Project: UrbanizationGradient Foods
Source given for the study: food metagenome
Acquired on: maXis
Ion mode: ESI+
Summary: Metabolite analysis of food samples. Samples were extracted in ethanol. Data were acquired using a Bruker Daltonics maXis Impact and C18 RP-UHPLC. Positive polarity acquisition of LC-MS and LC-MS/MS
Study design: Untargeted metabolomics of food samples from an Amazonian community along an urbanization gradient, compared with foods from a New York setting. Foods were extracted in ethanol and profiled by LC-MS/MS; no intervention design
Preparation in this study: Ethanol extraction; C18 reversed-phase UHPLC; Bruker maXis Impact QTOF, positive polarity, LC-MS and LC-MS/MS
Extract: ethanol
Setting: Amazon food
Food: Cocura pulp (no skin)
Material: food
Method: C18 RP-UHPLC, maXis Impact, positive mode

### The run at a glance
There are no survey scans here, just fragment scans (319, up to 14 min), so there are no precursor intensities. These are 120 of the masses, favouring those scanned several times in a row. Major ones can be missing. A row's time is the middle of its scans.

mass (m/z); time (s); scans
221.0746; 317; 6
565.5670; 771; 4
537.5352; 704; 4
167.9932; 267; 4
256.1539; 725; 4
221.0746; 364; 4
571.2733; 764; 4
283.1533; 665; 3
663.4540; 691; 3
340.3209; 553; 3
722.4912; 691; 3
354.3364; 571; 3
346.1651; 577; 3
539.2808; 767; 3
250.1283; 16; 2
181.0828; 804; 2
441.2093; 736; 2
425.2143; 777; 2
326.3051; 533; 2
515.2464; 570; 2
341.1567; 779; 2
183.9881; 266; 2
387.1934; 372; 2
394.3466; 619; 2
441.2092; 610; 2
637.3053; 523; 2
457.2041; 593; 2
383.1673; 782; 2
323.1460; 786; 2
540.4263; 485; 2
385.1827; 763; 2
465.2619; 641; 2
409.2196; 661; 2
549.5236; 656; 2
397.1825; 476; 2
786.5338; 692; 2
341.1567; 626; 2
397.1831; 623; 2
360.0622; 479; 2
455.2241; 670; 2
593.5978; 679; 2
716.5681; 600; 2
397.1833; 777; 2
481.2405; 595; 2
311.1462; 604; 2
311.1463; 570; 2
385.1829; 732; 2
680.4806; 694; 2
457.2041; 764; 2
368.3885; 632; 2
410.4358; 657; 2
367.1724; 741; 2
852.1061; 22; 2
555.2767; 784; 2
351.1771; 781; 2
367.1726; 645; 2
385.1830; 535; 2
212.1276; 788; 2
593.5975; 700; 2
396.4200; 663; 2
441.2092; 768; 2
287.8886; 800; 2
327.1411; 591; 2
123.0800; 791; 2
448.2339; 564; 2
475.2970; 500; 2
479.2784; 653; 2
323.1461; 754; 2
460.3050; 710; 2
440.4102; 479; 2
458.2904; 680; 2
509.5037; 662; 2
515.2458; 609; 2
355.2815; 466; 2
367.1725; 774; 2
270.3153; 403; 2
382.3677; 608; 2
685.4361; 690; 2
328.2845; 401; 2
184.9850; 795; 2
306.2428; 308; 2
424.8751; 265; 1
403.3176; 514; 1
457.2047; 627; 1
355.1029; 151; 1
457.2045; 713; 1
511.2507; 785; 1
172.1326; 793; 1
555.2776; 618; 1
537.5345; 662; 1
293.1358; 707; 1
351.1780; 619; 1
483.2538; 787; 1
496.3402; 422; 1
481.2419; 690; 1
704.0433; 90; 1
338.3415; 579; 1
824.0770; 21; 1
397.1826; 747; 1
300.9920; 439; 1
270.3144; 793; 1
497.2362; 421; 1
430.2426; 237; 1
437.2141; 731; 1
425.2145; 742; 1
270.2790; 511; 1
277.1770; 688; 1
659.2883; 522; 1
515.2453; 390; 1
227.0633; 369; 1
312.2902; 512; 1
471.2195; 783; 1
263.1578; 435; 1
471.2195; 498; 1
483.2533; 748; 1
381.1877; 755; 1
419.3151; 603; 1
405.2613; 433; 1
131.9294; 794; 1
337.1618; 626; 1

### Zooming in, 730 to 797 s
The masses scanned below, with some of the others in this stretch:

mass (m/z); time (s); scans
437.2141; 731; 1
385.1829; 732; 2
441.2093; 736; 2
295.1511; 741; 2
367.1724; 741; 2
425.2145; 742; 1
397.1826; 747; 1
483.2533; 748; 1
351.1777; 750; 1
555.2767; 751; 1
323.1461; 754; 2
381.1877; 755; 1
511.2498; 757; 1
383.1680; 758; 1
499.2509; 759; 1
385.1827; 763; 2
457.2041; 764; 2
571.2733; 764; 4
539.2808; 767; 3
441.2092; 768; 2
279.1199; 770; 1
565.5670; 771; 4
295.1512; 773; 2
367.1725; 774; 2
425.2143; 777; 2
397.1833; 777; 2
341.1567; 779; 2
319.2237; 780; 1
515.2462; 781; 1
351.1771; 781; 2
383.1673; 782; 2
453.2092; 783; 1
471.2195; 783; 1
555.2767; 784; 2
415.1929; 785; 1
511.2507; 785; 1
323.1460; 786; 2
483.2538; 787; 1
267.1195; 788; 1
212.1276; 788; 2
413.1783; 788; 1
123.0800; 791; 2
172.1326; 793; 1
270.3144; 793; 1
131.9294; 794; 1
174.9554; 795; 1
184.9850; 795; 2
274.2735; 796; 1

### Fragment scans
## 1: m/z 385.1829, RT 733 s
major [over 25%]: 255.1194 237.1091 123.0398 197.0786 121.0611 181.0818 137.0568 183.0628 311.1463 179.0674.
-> Tentative composition C17H30NaO8+.
Peak formulas, by exact mass: 311.1463 = C14H24NaO6+ loss of C3H6O2; 255.1194 = C11H20NaO5+; 183.0628 = C7H12NaO4+

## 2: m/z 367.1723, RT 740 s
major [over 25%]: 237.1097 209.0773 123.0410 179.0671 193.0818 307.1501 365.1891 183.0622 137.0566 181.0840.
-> Tentative composition C17H28NaO7+. This spectrum alone may not be enough to confirm it.
Peak formulas, by exact mass: 307.1501 = C15H24NaO5+ loss of C2H4O2; 183.0622 = C7H12NaO4+

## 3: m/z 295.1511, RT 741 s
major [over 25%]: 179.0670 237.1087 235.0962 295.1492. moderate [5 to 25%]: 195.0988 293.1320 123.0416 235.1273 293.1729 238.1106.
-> Tentative composition C14H24NaO5+. A better scan would help confirm this.
Candidates for C14H24O5 [M+Na]+, with the chance of each: 1,2-bis[(4S)-2,2-dimethyl-1,3-dioxolan-4-yl]but-3-en-2-ol, C=CC(O)(CC1COC(C)(C)O1)C1COC(C)(C)O1 0.12; not listed 0.88

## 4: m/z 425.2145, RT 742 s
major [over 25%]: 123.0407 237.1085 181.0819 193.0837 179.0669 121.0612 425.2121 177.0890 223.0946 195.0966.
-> Composition C20H34NaO8+; not identified further. A better scan would help confirm this.

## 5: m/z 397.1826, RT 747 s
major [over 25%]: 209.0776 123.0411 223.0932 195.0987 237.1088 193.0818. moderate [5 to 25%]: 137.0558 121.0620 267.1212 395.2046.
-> C18H30NaO8+; most likely C18H30O8 as [M+Na]+. No structure assigned. A better scan would help confirm this.
Peak formulas, by exact mass: 267.1212 = C12H20NaO5+; 223.0932 = C10H16NaO4+; 121.0620 = C6H10NaO+

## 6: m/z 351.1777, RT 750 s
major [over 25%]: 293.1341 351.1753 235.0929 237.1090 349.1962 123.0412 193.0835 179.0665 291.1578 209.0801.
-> Precursor loses C2H4O2 to 291.1578. No confident formula. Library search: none.

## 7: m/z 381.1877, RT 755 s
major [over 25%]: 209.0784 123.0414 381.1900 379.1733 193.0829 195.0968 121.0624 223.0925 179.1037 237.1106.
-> C18H30NaO7+; most likely C18H30O7 as [M+Na]+. No structure assigned. A better scan would help confirm this.
Peak formulas, by exact mass: 381.1900 = C18H30NaO7+ (precursor); 179.1037 = C9H16NaO2+; 121.0624 = C6H10NaO+

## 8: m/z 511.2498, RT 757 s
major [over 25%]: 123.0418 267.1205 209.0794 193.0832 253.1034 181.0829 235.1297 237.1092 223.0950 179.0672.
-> Tentative composition C22H35N6O8+. This spectrum alone may not be enough to confirm it.
Peak formulas, by exact mass: 267.1205 = C10H15N6O3+

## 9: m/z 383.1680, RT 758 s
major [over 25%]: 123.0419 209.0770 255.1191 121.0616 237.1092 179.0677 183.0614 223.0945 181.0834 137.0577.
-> C17H28NaO8+; most likely C17H28O8 as [M+Na]+. No structure assigned.
Peak formulas, by exact mass: 255.1191 = C11H20NaO5+; 223.0945 = C10H16NaO4+; 121.0616 = C6H10NaO+

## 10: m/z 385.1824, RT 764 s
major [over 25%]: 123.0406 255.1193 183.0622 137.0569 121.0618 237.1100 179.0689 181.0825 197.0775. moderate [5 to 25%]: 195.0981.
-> Tentative composition C17H30NaO8+.
Peak formulas, by exact mass: 255.1193 = C11H20NaO5+; 183.0622 = C7H12NaO4+; 121.0618 = C6H10NaO+

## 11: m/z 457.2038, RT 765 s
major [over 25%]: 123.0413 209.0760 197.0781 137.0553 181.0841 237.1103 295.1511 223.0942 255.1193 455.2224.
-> C20H34NaO10+; most likely C20H34O10 as [M+Na]+. No structure assigned. A better scan would help confirm this.
Peak formulas, by exact mass: 295.1511 = C14H24NaO5+; 255.1193 = C11H20NaO5+; 223.0942 = C10H16NaO4+

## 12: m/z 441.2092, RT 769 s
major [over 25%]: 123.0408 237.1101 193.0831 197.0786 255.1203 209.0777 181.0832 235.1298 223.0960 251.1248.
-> No confident formula. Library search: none.

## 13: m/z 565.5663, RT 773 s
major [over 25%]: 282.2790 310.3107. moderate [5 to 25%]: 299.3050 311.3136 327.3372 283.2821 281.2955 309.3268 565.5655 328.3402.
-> Likely N-[2-(hexadecanoylamino)ethyl]octadecanamide, CCCCCCCCCCCCCCCCCC(=O)NCCNC(=O)CCCCCCCCCCCCCCC or a close isomer (C36H72N2O2, [M+H]+). Likely class: Fatty Acyls.
Peak formulas, by exact mass: 565.5655 = C36H73N2O2+ (precursor); 327.3372 = C20H43N2O+; 310.3107 = C20H40NO+; 309.3268 = C20H41N2+; 299.3050 = C18H39N2O+; 282.2790 = C18H36NO+; 281.2955 = C18H37N2+

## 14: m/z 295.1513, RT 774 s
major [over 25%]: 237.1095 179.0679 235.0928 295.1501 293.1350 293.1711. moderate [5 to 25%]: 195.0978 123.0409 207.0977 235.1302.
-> Tentative composition C14H24NaO5+.
Candidates for C14H24O5 [M+Na]+, with the chance of each: 1,2-bis[(4S)-2,2-dimethyl-1,3-dioxolan-4-yl]but-3-en-2-ol, C=CC(O)(CC1COC(C)(C)O1)C1COC(C)(C)O1 0.16; not listed 0.84

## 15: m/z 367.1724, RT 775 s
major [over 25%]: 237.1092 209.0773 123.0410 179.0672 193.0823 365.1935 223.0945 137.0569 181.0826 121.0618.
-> Tentative composition C17H28NaO7+. This spectrum alone may not be enough to confirm it.
Peak formulas, by exact mass: 223.0945 = C10H16NaO4+; 121.0618 = C6H10NaO+

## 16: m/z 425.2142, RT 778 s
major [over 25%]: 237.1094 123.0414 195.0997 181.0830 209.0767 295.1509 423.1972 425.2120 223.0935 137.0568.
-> C20H34NaO8+; most likely C20H34O8 as [M+Na]+. No structure assigned.
Peak formulas, by exact mass: 425.2120 = C20H34NaO8+ (precursor); 295.1509 = C14H24NaO5+; 223.0935 = C10H16NaO4+

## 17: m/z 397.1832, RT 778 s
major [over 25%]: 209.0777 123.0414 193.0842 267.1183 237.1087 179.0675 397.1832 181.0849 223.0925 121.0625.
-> C18H30NaO8+; most likely C18H30O8 as [M+Na]+. No structure assigned. A better scan would help confirm this.
Peak formulas, by exact mass: 397.1832 = C18H30NaO8+ (precursor); 121.0625 = C6H10NaO+

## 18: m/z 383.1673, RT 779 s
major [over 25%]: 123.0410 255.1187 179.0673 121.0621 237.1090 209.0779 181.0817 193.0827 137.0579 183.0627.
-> C17H28NaO8+; most likely C17H28O8 as [M+Na]+. No structure assigned.
Peak formulas, by exact mass: 183.0627 = C7H12NaO4+; 121.0621 = C6H10NaO+

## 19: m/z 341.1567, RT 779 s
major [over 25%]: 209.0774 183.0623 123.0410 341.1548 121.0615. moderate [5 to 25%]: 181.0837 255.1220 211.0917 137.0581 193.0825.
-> Tentative composition C15H26NaO7+. Another ion of the same compound would help confirm this.
Peak formulas, by exact mass: 341.1548 = C15H26NaO7+ (precursor); 255.1220 = C13H19O5+; 183.0623 = C7H12NaO4+

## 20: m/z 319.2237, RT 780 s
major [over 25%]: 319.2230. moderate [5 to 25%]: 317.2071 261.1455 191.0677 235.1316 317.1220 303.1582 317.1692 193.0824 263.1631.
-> Tentative composition C18H32NaO3+. A better scan would help confirm this.

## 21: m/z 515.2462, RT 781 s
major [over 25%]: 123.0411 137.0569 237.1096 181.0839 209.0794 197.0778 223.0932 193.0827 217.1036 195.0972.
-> Tentative composition C21H35N6O9+. This spectrum alone may not be enough to confirm it.
Peak formulas, by exact mass: 217.1036 = C6H13N6O3+

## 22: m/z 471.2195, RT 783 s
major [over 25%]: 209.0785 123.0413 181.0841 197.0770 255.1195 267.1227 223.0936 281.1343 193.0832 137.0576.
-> Tentative composition C21H36NaO10+. Another ion of the same compound would help confirm this.
Peak formulas, by exact mass: 267.1227 = C14H19O5+; 255.1195 = C11H20NaO5+; 223.0936 = C10H16NaO4+

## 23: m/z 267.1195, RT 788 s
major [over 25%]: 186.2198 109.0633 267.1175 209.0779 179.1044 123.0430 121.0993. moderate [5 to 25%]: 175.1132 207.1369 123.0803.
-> Tentative composition C12H20NaO5+. This spectrum alone may not be enough to confirm it.
Peak formulas, by exact mass: 267.1175 = C12H20NaO5+ (precursor); 179.1044 = C9H16NaO2+ loss of C3H4O3; 109.0633 = C5H10NaO+

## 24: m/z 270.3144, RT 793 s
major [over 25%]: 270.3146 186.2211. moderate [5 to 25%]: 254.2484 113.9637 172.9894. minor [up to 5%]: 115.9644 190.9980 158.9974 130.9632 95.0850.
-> Composition C18H40N+; not identified further. A better scan would help confirm this.
Peak formulas, by exact mass: 270.3146 = C18H40N+ (precursor); 186.2211 = C12H28N+ loss of C6H12

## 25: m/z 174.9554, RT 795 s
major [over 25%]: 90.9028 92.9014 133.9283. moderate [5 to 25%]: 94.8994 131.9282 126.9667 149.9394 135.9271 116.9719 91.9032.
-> Reads as inorganic or metal-containing ion.

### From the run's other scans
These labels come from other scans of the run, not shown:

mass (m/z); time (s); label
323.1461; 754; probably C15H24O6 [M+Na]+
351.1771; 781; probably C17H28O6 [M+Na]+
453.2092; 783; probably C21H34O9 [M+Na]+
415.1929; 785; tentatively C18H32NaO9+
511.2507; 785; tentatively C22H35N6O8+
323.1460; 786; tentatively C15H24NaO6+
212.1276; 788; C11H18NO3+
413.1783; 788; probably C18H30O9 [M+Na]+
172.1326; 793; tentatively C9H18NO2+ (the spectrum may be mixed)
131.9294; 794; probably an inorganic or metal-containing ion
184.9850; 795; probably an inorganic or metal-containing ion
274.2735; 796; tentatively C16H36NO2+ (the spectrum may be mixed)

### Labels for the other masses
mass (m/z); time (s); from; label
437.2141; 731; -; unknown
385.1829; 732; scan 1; tentatively C17H30NaO8+
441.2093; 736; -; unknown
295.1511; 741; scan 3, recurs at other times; tentatively C14H24NaO5+ (perhaps background, or a peak's tail)
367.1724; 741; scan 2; tentatively C17H28NaO7+
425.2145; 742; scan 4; probably C20H34NaO8+
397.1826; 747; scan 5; probably C18H30O8 [M+Na]+
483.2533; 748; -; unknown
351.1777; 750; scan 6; unknown
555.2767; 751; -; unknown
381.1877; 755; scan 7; probably C18H30O7 [M+Na]+
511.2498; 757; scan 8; tentatively C22H35N6O8+
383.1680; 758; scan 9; probably C17H28O8 [M+Na]+
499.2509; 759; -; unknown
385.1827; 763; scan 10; tentatively C17H30NaO8+
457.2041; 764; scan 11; probably C20H34O10 [M+Na]+
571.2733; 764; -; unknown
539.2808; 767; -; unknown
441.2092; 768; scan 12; unknown
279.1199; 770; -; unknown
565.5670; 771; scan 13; likely N-[2-(hexadecanoylamino)ethyl]octadecanamide or an isomer, C36H72N2O2 [M+H]+, usually a lab contaminant
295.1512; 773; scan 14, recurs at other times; tentatively C14H24NaO5+ (perhaps background, or a peak's tail)
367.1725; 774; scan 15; tentatively C17H28NaO7+
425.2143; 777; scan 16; probably C20H34O8 [M+Na]+
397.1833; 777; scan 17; probably C18H30O8 [M+Na]+
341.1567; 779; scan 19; tentatively C15H26NaO7+
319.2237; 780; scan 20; tentatively C18H32NaO3+
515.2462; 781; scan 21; tentatively C21H35N6O9+
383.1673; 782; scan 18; probably C17H28O8 [M+Na]+
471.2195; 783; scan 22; tentatively C21H36NaO10+
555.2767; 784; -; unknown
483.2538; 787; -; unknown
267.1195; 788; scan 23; tentatively C12H20NaO5+
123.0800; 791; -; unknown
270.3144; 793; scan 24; probably C18H40N+
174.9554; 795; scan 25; probably an inorganic or metal-containing ion